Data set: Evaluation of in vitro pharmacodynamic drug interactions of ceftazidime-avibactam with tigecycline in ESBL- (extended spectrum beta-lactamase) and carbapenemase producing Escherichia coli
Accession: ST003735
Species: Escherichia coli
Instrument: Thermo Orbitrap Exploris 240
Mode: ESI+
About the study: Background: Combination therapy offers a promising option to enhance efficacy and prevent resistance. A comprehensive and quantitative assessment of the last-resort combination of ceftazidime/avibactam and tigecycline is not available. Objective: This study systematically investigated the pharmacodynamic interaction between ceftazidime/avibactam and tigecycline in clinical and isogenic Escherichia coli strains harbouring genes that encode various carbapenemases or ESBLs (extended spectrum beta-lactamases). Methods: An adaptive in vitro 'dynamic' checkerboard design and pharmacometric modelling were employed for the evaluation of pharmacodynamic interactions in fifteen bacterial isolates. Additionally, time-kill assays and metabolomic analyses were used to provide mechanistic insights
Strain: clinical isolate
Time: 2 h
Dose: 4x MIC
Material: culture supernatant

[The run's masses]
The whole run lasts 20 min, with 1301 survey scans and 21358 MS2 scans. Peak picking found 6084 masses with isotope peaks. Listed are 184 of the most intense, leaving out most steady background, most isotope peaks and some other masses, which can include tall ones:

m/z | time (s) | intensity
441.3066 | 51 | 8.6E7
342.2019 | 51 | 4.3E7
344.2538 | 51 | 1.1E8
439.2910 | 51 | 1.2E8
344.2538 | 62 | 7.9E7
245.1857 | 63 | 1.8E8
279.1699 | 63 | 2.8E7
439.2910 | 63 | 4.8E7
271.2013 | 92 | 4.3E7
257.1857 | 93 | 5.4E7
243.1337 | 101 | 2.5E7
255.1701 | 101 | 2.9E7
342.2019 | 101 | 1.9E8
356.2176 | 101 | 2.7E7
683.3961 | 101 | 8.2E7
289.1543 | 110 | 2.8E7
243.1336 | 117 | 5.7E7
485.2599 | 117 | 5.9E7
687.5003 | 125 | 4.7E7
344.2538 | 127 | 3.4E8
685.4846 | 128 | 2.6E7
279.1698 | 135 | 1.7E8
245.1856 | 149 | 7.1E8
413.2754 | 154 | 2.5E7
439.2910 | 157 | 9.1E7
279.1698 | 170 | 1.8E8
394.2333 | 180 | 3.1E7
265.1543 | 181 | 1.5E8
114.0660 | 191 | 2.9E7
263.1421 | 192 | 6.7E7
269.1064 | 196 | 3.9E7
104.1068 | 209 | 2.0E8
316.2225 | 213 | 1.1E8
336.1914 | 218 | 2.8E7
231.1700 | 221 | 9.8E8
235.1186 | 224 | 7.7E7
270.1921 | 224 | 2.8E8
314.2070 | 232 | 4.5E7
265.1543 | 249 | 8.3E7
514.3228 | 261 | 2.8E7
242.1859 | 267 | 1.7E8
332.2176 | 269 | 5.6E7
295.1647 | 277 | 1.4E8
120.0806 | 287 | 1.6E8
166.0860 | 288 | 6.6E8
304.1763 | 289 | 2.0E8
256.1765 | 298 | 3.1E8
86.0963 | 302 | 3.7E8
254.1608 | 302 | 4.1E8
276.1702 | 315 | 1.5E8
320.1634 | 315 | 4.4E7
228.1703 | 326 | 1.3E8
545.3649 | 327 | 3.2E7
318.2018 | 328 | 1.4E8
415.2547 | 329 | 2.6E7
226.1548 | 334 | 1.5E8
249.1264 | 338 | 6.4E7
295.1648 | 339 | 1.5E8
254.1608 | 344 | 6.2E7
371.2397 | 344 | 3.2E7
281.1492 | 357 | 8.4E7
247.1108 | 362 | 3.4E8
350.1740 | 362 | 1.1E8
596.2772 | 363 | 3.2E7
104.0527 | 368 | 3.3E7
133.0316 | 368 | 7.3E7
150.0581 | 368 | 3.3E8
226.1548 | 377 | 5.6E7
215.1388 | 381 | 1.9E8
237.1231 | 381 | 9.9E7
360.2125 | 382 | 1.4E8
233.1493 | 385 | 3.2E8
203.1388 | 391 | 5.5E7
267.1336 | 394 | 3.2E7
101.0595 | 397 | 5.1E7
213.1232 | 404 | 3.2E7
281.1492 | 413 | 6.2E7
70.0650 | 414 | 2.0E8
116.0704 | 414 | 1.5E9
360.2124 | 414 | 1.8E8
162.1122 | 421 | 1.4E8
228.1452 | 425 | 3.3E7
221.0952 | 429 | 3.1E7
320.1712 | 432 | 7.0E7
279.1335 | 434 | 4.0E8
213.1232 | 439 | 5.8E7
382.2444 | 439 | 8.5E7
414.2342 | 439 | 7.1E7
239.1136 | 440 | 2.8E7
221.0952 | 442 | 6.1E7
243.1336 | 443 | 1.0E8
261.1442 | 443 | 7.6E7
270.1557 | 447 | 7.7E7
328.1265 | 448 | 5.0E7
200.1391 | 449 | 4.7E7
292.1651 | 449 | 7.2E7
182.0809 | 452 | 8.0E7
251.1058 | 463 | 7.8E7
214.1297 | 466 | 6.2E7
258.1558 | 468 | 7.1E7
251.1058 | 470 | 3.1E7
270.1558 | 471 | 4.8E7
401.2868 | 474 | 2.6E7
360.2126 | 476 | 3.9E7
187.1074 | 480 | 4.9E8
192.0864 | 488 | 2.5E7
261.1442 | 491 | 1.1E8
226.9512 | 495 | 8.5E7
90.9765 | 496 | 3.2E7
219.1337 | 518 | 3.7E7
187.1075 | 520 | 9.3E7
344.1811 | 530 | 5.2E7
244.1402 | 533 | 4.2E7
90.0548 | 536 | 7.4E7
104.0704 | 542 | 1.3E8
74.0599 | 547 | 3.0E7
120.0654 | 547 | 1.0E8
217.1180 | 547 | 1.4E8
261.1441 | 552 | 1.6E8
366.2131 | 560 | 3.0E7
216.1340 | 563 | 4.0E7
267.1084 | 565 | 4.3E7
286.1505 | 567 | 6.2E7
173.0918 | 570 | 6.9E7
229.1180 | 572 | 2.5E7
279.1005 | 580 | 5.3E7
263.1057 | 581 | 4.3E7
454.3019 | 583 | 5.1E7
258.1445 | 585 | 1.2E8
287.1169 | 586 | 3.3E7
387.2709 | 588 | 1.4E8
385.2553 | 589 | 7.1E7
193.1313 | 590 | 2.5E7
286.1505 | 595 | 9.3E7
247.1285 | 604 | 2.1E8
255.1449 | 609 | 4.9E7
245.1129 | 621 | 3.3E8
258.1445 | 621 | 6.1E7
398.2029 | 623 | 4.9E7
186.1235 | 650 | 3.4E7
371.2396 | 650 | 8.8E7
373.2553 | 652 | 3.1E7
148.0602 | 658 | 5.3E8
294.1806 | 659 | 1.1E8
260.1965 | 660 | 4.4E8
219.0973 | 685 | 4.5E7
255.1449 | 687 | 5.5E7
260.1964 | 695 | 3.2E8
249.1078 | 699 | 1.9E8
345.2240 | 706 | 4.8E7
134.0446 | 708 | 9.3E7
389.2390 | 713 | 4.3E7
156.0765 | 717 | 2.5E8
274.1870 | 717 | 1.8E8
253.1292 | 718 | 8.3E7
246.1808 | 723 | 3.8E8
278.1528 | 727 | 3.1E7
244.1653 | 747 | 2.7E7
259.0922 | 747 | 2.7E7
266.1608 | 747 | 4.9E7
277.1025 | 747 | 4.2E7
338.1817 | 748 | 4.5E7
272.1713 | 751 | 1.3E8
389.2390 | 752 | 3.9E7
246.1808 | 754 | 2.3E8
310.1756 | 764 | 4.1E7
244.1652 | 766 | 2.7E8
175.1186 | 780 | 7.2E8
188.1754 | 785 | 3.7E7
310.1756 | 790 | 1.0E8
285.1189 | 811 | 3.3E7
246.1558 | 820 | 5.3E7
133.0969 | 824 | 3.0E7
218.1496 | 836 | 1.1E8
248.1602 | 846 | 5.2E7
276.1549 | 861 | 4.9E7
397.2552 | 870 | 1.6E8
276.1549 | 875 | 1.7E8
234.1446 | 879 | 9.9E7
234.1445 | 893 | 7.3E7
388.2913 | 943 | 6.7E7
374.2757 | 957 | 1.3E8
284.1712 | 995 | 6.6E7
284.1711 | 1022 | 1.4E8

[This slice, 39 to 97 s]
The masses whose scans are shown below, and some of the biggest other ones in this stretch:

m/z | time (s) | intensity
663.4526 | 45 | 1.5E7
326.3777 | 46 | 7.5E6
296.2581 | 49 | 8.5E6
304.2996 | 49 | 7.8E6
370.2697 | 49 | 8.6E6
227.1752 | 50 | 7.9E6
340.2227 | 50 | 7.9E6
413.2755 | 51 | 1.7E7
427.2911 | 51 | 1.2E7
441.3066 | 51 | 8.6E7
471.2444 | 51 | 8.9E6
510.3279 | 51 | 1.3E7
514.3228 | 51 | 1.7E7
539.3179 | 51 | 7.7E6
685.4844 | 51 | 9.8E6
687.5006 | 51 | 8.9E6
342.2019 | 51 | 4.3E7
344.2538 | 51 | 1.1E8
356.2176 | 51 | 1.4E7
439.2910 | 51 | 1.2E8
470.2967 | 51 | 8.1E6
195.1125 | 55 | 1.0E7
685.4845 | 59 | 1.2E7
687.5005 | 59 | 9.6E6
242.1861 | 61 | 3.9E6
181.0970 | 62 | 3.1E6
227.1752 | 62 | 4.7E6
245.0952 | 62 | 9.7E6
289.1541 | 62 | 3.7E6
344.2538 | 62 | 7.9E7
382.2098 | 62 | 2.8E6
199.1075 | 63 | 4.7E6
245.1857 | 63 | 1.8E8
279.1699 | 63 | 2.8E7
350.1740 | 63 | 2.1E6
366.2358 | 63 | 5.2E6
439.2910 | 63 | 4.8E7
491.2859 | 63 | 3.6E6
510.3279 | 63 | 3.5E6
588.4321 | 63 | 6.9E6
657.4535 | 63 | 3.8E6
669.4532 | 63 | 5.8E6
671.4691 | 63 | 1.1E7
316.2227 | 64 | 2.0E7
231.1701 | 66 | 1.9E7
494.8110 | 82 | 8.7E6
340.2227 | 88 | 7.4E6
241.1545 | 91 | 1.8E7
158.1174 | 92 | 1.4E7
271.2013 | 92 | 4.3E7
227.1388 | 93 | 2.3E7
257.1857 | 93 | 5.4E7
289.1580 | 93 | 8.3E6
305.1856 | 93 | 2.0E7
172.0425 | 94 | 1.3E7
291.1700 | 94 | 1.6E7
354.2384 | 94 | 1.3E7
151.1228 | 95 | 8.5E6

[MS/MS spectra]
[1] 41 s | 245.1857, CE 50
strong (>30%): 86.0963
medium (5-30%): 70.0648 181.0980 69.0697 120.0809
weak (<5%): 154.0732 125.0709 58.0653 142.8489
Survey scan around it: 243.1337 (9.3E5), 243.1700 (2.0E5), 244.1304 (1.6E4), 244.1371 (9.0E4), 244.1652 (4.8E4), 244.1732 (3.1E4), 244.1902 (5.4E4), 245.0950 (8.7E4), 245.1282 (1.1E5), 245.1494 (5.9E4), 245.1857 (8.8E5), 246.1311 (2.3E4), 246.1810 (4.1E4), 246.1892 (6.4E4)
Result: Tentatively H-Leu-Ile-OH, CCC(C)C(NC(=O)C(N)CC(C)C)C(=O)O or a related isomer (C12H24N2O3, [M+H]+). Class: Carboxylic acids and derivatives.
Assigned peaks: 120.0809: C8H10N+; 86.0963: C5H12N+; 70.0648: C4H8N+; 69.0697: C5H9+

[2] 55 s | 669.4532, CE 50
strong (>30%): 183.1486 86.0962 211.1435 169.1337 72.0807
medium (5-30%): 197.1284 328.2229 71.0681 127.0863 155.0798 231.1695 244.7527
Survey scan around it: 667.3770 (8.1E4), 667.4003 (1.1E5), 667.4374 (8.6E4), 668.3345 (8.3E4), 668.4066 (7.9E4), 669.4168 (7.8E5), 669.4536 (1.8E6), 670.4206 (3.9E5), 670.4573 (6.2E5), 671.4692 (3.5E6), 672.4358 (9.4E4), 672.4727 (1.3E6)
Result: Ion formula probably C33H61N6O8+.
Assigned peaks: 328.2229: C16H30N3O4+; 231.1695: C11H23N2O3+; 211.1435: C11H19N2O2+; 197.1284: C10H17N2O2+; 183.1486: C10H19N2O+; 169.1337: C9H17N2O+; 155.0798: C5H9N5O+•; 127.0863: C6H11N2O+; 86.0962: C5H12N+; 72.0807: C4H10N+

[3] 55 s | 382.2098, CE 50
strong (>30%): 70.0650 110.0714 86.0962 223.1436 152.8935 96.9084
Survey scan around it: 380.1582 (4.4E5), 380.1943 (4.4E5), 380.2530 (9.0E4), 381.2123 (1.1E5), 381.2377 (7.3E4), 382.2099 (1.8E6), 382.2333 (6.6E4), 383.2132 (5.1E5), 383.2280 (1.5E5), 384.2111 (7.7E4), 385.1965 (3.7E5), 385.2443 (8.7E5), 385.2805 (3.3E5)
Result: Tentatively Leu-Ile-Val, CCC(C)C(NC(=O)C(N)CC(C)C)C(=O)NC(C(=O)O)C(C)C or a related isomer (C17H33N3O4, [M+K]+). This ion alone may not settle the call.
Assigned peaks: 223.1436: C12H19N2O2+; 110.0714: C5H8N3+; 86.0962: C5H12N+; 70.0650: C4H8N+

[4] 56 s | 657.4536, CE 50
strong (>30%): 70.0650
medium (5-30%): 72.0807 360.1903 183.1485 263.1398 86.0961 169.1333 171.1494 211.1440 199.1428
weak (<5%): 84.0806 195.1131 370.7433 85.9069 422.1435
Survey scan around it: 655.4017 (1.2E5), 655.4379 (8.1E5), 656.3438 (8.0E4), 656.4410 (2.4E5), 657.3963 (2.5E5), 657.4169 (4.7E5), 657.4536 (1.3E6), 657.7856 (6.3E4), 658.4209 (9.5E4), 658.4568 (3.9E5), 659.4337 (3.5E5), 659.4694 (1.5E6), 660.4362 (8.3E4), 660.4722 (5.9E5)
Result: Fragments with one fitting formula: 171.1494 C9H19N2O+, 169.1333 C9H17N2O+, 86.0961 C5H12N+, 72.0807 C4H10N+, 70.0650 C4H8N+. Possible markers: 70.0650 (proline immonium). Formula candidates: C32H61N6O8+ 0.39.

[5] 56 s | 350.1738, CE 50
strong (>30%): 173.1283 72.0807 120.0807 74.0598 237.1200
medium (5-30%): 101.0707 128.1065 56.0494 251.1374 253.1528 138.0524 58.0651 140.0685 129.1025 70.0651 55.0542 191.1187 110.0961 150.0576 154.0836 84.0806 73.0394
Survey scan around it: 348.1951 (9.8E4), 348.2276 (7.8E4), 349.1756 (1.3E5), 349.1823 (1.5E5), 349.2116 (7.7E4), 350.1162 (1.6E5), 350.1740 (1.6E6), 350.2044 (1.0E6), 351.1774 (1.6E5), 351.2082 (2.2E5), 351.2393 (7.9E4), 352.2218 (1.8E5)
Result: Ion formula probably C14H28N3O5S+.
Assigned peaks: 173.1283: C8H17N2O2+; 150.0576: C5H12NO2S+; 129.1025: C6H13N2O+; 128.1065: C7H14NO+; 120.0807: C8H10N+; 110.0961: C7H12N+; 101.0707: C4H9N2O+; 84.0806: C5H10N+; 74.0598: C3H8NO+; 73.0394: C2H5N2O+; 72.0807: C4H10N+; 70.0651: C4H8N+; 58.0651: C3H8N+; 56.0494: C3H6N+; 55.0542: C4H7+

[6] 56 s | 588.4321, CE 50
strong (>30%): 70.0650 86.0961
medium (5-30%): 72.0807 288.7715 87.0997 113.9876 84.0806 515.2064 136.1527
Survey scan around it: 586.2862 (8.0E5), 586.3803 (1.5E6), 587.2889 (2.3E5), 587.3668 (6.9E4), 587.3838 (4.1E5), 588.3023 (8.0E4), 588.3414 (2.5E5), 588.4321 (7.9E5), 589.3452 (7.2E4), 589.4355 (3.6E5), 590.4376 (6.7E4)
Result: Fragments with one fitting formula: 86.0961 C5H12N+, 84.0806 C5H10N+, 72.0807 C4H10N+, 70.0650 C4H8N+. Possible markers: 86.0961 (leucine or isoleucine immonium), 70.0650 (proline immonium).

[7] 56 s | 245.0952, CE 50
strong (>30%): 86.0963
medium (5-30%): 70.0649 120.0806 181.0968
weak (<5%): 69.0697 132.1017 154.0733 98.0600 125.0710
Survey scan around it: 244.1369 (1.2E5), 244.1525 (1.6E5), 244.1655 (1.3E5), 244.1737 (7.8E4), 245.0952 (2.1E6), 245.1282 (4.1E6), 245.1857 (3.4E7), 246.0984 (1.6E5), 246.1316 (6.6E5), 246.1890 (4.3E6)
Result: C10H17N2O3S+; most likely C10H16N2O3S as [M+H]+. No structure assigned. Class: Carboxylic acids and derivatives. The spectrum may be mixed.
Assigned peaks: 181.0968: C9H13N2O2+ (loss of CH4OS); 120.0806: C8H10N+; 86.0963: C5H12N+; 70.0649: C4H8N+; 69.0697: C5H9+
Structure candidates for C10H16N2O3S [M+H]+, most likely first: Cyclo(L-Pro-OMet), C[S+]([O-])CCC1NC(=O)C2CCCN2C1=O (15%); none of these (85%)

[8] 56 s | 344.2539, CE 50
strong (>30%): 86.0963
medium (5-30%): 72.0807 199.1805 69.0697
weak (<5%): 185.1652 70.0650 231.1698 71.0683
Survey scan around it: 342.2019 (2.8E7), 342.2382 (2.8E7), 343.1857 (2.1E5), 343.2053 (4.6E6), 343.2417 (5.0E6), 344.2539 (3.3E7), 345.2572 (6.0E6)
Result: Elutes with scan 3, and together they fit one molecule, C17H33N3O4, as [M+K]+ there and [M+H]+ here. So this ion is probably C17H34N3O4+.
Assigned peaks: 199.1805: C11H23N2O+; 185.1652: C10H21N2O+; 86.0963: C5H12N+; 72.0807: C4H10N+; 69.0697: C5H9+
Structure candidates for C17H33N3O4 [M+H]+, most likely first: Ile-Ile-Val, CCC(C)C(N)C(=O)NC(C(=O)NC(C(=O)O)C(C)C)C(C)CC (18%); Leu-Ile-Val, CCC(C)C(NC(=O)C(N)CC(C)C)C(=O)NC(C(=O)O)C(C)C (7%); Ile-Leu-Val, CCC(C)C(N)C(=O)NC(CC(C)C)C(=O)NC(C(=O)O)C(C)C (7%); Leu-Leu-Val, CC(C)CC(N)C(=O)NC(CC(C)C)C(=O)NC(C(=O)O)C(C)C (5%); none of these (63%)

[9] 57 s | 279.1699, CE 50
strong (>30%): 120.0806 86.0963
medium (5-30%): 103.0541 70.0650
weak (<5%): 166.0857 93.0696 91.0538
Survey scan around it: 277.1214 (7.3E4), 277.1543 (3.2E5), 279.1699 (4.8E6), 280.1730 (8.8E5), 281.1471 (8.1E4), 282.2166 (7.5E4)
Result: Tentatively H-Phe-Leu-OH, CC(C)CC(NC(=O)C(N)Cc1ccccc1)C(=O)O or a related isomer (C15H22N2O3, [M+H]+). Class: Carboxylic acids and derivatives.
Assigned peaks: 120.0806: C8H10N+; 103.0541: C8H7+; 86.0963: C5H12N+; 70.0650: C4H8N+

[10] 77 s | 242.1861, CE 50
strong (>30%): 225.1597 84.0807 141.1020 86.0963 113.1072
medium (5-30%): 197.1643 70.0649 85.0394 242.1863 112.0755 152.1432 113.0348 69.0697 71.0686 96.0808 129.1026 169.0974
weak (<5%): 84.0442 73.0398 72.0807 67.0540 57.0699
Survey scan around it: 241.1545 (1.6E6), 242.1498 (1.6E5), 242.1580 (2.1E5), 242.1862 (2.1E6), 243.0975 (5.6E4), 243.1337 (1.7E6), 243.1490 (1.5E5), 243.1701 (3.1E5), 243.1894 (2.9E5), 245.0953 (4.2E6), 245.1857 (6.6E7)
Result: C12H24N3O2+; most likely C12H23N3O2 as [M+H]+. No structure assigned.
Assigned peaks: 242.1863: C12H24N3O2+ (precursor); 225.1597: C12H21N2O2+ (loss of NH3); 197.1643: C11H21N2O+ (loss of CH3NO); 169.0974: C8H13N2O2+ (loss of C4H11N); 152.1432: C10H18N+ (loss of C2H6N2O2); 141.1020: C7H13N2O+; 129.1026: C6H13N2O+; 113.1072: C6H13N2+; 113.0348: C4H5N2O2+; 112.0755: C6H10NO+; 96.0808: C6H10N+; 86.0963: C5H12N+; 85.0394: C3H5N2O+; 84.0807: C5H10N+; 84.0442: C4H6NO+; 70.0649: C4H8N+; 69.0697: C5H9+
Structure candidates for C12H23N3O2 [M+H]+, most likely first: 3-(4-aminobutyl)-6-(2-methylpropyl)piperazine-2,5-dione, CC(C)CC1NC(=O)C(CCCCN)NC1=O (34%); 3-(4-aminobutyl)-6-[(2S)-butan-2-yl]piperazine-2,5-dione, CCC(C)C1NC(=O)C(CCCCN)NC1=O (in silico) (12%); none of these (54%)

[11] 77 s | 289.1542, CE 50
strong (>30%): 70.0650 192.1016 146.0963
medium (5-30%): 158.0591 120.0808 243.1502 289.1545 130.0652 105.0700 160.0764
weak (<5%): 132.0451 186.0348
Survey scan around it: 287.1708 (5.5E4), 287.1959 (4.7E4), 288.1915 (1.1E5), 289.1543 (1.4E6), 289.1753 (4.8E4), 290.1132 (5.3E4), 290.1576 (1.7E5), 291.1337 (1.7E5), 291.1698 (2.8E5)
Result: C16H21N2O3+; most likely C16H20N2O3 as [M+H]+. No structure assigned. Class: Carboxylic acids and derivatives.
Assigned peaks: 289.1545: C16H21N2O3+ (precursor); 192.1016: C11H14NO2+ (loss of C5H7NO); 160.0764: C10H10NO+; 158.0591: C10H8NO+; 146.0963: C10H12N+; 130.0652: C9H8N+; 120.0808: C8H10N+; 105.0700: C8H9+; 70.0650: C4H8N+

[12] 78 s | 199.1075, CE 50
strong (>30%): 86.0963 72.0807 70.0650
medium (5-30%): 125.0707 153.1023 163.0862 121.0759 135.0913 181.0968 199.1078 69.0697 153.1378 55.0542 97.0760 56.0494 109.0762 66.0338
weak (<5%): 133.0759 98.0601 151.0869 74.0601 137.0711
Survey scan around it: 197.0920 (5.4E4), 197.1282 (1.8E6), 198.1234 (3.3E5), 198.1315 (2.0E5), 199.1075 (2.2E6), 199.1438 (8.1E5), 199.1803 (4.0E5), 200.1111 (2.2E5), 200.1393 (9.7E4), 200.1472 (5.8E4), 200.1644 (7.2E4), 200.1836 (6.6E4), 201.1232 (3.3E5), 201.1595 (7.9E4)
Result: C9H15N2O3+; most likely C9H14N2O3 as [M+H]+. No structure assigned.
Assigned peaks: 199.1078: C9H15N2O3+ (precursor); 181.0968: C9H13N2O2+ (loss of H2O); 163.0862: C9H11N2O+ (loss of 2 H2O); 153.1023: C8H13N2O+ (loss of CH2O2); 151.0869: C8H11N2O+ (loss of CH4O2); 135.0913: C8H11N2+ (loss of CH2O2 + H2O); 133.0759: C8H9N2+; 125.0707: C6H9N2O+ (loss of C3H6O2); 121.0759: C7H9N2+ (loss of C2H6O3); 109.0762: C6H9N2+ (loss of C3H6O3); 98.0601: C5H8NO+; 97.0760: C5H9N2+; 86.0963: C5H12N+; 72.0807: C4H10N+; 70.0650: C4H8N+; 69.0697: C5H9+; 66.0338: C4H4N+; 56.0494: C3H6N+; 55.0542: C4H7+

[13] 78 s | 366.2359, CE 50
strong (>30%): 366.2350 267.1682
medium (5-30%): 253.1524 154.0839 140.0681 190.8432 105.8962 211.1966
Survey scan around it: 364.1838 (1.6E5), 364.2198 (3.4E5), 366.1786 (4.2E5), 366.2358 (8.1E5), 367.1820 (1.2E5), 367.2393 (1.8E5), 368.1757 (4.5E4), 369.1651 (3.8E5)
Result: This mass peaks at the same time as that of scan 3, and together they fit one molecule, C17H33N3O4, as [M+K]+ there and [M+Na]+ here. The ion is then C17H33N3NaO4+.
Assigned peaks: 366.2350: C17H33N3NaO4+ (precursor); 267.1682: C12H24N2NaO3+ (loss of C5H9NO); 253.1524: C11H22N2NaO3+; 154.0839: C6H13NNaO2+; 140.0681: C5H11NNaO2+

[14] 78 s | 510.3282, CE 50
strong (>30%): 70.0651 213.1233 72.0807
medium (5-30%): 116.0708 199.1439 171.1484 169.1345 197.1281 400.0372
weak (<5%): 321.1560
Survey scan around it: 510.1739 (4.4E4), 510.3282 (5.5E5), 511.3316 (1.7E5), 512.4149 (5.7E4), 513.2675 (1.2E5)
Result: C25H44N5O6+; most likely C25H43N5O6 as [M+H]+. No structure assigned. Class: Polypeptides.
Assigned peaks: 321.1560: C15H21N4O4+; 213.1233: C10H17N2O3+; 199.1439: C10H19N2O2+; 197.1281: C10H17N2O2+; 171.1484: C9H19N2O+; 116.0708: C5H10NO2+; 72.0807: C4H10N+; 70.0651: C4H8N+
Structure candidates for C25H43N5O6 [M+H]+, most likely first: CC(C)C(N)C(=O)NC(C(=O)NC(C(=O)N1CCCC1C(=O)N1CCCC1C(=O)O)C(C)C)C(C)C (53%); none of these (47%)

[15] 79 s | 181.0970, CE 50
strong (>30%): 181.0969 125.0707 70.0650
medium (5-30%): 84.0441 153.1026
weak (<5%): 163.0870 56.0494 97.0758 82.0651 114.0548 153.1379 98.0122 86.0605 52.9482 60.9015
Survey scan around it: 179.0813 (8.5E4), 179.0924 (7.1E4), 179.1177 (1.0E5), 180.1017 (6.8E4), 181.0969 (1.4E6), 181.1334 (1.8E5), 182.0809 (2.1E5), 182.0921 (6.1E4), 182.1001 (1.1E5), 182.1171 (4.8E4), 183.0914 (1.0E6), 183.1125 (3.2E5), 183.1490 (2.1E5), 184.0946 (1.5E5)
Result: Comes out with scan 12, and together they fit one molecule, C9H14N2O3, as [M+H]+ there and [M+H-H2O]+ here. So this ion is probably C9H13N2O2+.
Assigned peaks: 181.0969: C9H13N2O2+ (precursor); 163.0870: C9H11N2O+ (loss of H2O); 153.1026: C8H13N2O+ (loss of CO); 125.0707: C6H9N2O+ (loss of C3H4O); 84.0441: C4H6NO+ (loss of C5H7NO); 70.0650: C4H8N+

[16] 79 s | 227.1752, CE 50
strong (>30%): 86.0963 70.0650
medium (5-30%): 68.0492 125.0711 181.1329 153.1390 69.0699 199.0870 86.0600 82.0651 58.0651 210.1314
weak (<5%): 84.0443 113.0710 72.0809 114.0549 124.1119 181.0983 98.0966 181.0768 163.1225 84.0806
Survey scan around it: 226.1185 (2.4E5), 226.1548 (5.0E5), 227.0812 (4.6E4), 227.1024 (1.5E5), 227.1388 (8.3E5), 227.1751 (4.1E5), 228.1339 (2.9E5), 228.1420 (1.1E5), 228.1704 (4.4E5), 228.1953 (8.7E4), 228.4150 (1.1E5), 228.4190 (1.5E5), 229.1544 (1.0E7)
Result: The ion is C12H23N2O2+. Class: Carboxylic acids and derivatives.
Assigned peaks: 181.1329: C10H17N2O+ (loss of C2H6O); 153.1390: C9H17N2+ (loss of C3H6O2); 125.0711: C6H9N2O+; 113.0710: C5H9N2O+; 86.0963: C5H12N+; 86.0600: C4H8NO+; 84.0443: C4H6NO+; 82.0651: C5H8N+; 72.0809: C4H10N+; 70.0650: C4H8N+; 69.0699: C5H9+; 68.0492: C4H6N+; 58.0651: C3H8N+

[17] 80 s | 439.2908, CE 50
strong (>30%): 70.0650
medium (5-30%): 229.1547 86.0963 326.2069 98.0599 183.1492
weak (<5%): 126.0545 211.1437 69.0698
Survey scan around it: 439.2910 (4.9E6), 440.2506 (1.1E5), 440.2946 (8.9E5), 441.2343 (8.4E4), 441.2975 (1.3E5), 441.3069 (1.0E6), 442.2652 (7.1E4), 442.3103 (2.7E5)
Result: C22H39N4O5+; most likely C22H38N4O5 as [M+H]+. No structure assigned. Class: Polypeptides.
Assigned peaks: 326.2069: C16H28N3O4+; 229.1547: C11H21N2O3+; 183.1492: C10H19N2O+; 98.0599: C5H8NO+; 86.0963: C5H12N+; 70.0650: C4H8N+
Structure candidates for C22H38N4O5 [M+H]+, most likely first: CC(C)CC(N)C(=O)N1CCCC1C(=O)N1CCCC1C(=O)NC(CC(C)C)C(=O)O (4%); CCC(C)C(NC(=O)C1CCCN1C(=O)C1CCCN1C(=O)C(N)CC(C)C)C(=O)O (in silico) (4%); CCC(C)C(N)C(=O)N1CCCC1C(=O)N1CCCC1C(=O)NC(C(=O)O)C(C)CC (in silico) (3%); CCC(C)C(N)C(=O)N1CCCC1C(=O)N1CCCC1C(=O)NC(CC(C)C)C(=O)O (in silico) (3%); none of these (86%)

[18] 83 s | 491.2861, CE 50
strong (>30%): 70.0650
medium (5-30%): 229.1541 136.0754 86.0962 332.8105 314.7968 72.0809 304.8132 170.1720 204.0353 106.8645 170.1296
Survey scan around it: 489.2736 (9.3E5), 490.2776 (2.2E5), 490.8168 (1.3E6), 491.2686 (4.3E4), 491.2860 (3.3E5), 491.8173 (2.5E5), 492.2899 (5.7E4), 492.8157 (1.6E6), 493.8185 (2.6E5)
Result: C25H39N4O6+; most likely C25H38N4O6 as [M+H]+. No structure assigned.
Assigned peaks: 229.1541: C11H21N2O3+; 136.0754: C8H10NO+; 86.0962: C5H12N+; 72.0809: C4H10N+; 70.0650: C4H8N+
Structure candidates for C25H38N4O6 [M+H]+, most likely first: CC(C)CC(NC(=O)C(N)C(C)C)C(=O)N1CCCC1C(=O)NC(Cc1ccc(O)cc1)C(=O)O (in silico) (7%); CCC(C)C(NC(=O)C(N)C(C)C)C(=O)N1CCCC1C(=O)NC(Cc1ccc(O)cc1)C(=O)O (in silico) (5%); none of these (88%)

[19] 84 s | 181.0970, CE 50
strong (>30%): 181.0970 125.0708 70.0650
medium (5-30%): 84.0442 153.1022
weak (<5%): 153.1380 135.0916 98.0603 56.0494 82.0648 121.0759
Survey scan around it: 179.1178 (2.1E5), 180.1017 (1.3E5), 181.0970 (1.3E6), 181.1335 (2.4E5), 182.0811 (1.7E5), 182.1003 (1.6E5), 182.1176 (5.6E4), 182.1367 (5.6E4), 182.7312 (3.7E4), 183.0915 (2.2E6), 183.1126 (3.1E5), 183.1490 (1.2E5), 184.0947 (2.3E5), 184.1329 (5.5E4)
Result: Elutes with scan 12, and together they fit one molecule, C9H14N2O3, as [M+H]+ there and [M+H-H2O]+ here. The ion is then C9H13N2O2+.
Assigned peaks: 181.0970: C9H13N2O2+ (precursor); 153.1022: C8H13N2O+ (loss of CO); 135.0916: C8H11N2+ (loss of CH2O2); 125.0708: C6H9N2O+ (loss of C3H4O); 98.0603: C5H8NO+ (loss of C4H5NO); 84.0442: C4H6NO+ (loss of C5H7NO); 70.0650: C4H8N+; 56.0494: C3H6N+

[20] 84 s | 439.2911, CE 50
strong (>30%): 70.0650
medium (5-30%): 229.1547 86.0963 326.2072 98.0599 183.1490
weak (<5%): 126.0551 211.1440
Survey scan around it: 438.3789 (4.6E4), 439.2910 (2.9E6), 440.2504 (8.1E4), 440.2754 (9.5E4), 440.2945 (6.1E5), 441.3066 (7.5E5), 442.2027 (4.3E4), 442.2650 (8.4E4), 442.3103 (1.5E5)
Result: C22H39N4O5+; most likely C22H38N4O5 as [M+H]+. No structure assigned. Class: Polypeptides.
Assigned peaks: 326.2072: C16H28N3O4+; 229.1547: C11H21N2O3+; 183.1490: C10H19N2O+; 98.0599: C5H8NO+; 86.0963: C5H12N+; 70.0650: C4H8N+
Structure candidates for C22H38N4O5 [M+H]+, most likely first: CC(C)CC(N)C(=O)N1CCCC1C(=O)N1CCCC1C(=O)NC(CC(C)C)C(=O)O (4%); CCC(C)C(NC(=O)C1CCCN1C(=O)C1CCCN1C(=O)C(N)CC(C)C)C(=O)O (in silico) (4%); CCC(C)C(N)C(=O)N1CCCC1C(=O)N1CCCC1C(=O)NC(C(=O)O)C(C)CC (in silico) (3%); CCC(C)C(N)C(=O)N1CCCC1C(=O)N1CCCC1C(=O)NC(CC(C)C)C(=O)O (in silico) (3%); none of these (86%)

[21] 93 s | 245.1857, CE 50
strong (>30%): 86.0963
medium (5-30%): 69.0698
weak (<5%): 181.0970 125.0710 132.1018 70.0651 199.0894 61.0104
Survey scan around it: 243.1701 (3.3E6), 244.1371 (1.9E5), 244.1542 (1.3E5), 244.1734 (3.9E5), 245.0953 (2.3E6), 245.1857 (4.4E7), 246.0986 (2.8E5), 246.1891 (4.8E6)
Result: Tentatively H-Leu-Ile-OH, CCC(C)C(NC(=O)C(N)CC(C)C)C(=O)O or a related isomer (C12H24N2O3, [M+H]+). Class: Carboxylic acids and derivatives.
Assigned peaks: 86.0963: C5H12N+; 69.0698: C5H9+

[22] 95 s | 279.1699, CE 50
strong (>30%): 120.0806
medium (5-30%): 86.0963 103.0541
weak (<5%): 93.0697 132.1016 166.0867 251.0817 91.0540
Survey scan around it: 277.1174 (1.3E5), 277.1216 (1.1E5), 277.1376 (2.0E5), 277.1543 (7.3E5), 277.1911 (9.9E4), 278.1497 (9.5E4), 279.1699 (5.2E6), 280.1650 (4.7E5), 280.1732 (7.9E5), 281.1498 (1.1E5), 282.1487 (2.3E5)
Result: Tentatively H-Phe-Leu-OH, CC(C)CC(NC(=O)C(N)Cc1ccccc1)C(=O)O or a related isomer (C15H22N2O3, [M+H]+). Class: Carboxylic acids and derivatives.
Assigned peaks: 120.0806: C8H10N+; 103.0541: C8H7+; 86.0963: C5H12N+

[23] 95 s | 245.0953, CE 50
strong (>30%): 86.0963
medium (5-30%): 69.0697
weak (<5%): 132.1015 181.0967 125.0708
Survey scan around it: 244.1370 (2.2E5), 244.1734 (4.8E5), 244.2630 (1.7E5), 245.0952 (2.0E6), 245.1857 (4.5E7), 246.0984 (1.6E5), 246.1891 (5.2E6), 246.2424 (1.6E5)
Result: C10H17N2O3S+; most likely C10H16N2O3S as [M+H]+. No structure assigned. Class: Carboxylic acids and derivatives. The spectrum may be mixed.
Assigned peaks: 86.0963: C5H12N+; 69.0697: C5H9+
Structure candidates for C10H16N2O3S [M+H]+, most likely first: Cyclo(L-Pro-OMet), C[S+]([O-])CCC1NC(=O)C2CCCN2C1=O (15%); none of these (85%)

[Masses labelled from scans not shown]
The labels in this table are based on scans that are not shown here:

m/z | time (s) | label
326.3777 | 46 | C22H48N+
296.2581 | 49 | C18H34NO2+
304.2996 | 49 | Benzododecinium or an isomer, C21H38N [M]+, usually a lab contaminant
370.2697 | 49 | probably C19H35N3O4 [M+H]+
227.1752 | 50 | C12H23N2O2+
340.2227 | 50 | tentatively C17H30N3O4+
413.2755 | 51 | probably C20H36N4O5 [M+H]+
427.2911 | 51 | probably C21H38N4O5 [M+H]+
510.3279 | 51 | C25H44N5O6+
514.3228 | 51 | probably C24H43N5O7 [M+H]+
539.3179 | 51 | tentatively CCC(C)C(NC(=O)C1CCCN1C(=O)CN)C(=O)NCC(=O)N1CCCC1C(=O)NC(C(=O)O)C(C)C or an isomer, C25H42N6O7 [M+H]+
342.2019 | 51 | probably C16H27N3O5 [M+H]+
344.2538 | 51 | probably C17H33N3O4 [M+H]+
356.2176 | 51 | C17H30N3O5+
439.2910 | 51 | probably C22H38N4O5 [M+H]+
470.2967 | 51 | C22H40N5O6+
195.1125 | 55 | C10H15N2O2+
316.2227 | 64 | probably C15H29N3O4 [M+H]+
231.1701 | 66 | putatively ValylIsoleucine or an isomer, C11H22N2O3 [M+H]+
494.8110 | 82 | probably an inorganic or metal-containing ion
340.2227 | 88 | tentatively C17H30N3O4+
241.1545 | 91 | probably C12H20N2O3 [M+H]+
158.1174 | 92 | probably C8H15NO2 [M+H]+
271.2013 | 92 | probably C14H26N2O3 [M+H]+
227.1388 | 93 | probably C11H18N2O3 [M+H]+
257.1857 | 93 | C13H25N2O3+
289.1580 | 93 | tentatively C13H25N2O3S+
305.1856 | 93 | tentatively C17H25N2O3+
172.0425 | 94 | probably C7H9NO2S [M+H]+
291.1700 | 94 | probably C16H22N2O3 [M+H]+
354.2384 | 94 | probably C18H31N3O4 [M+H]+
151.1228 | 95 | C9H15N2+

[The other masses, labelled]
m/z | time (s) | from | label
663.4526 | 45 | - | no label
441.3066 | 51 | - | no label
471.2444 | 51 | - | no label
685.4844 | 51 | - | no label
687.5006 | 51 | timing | probably [2M+H]+ of the molecule that gives 344.2538 (C17H33N3O4)
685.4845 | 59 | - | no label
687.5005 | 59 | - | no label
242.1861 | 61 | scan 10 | probably C12H23N3O2 [M+H]+
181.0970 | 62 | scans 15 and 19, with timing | probably [M+H-H2O]+ of the molecule that gives 199.1075 (C9H14N2O3)
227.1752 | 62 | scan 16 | C12H23N2O2+
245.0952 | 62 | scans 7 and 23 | probably C10H16N2O3S [M+H]+ (the spectrum may be mixed)
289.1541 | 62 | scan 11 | probably C16H20N2O3 [M+H]+
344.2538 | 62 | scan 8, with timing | probably [M+H]+ of the molecule that gives 382.2098 (tentatively Leu-Ile-Val or an isomer)
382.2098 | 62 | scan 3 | tentatively Leu-Ile-Val or an isomer, C17H33N3O4 [M+K]+
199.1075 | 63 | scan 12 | probably C9H14N2O3 [M+H]+
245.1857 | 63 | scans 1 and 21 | tentatively H-Leu-Ile-OH or an isomer, C12H24N2O3 [M+H]+
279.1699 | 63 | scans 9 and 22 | tentatively H-Phe-Leu-OH or an isomer, C15H22N2O3 [M+H]+
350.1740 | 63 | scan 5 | tentatively C14H28N3O5S+
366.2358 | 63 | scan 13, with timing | probably [M+Na]+ of the molecule that gives 382.2098 (tentatively Leu-Ile-Val or an isomer)
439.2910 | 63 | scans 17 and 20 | probably C22H38N4O5 [M+H]+
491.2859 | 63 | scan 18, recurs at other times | probably C25H38N4O6 [M+H]+ (perhaps background, or a peak's tail)
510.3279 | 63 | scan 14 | probably C25H43N5O6 [M+H]+
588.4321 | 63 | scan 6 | no label
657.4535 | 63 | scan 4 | no label
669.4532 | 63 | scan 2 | tentatively C33H61N6O8+
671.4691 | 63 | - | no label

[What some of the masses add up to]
- At 51 s, 2 masses probably come from one molecule, C17H33N3O4: 344.2538 [M+H]+ and 687.5006 [2M+H]+.
- At 62 s, 3 masses probably come from one molecule, tentatively Leu-Ile-Val or an isomer (C17H33N3O4): 382.2098 [M+K]+, 344.2538 [M+H]+ and 366.2358 [M+Na]+.
- At 63 s, 2 masses probably come from one molecule, C9H14N2O3: 199.1075 [M+H]+ and 181.0970 [M+H-H2O]+.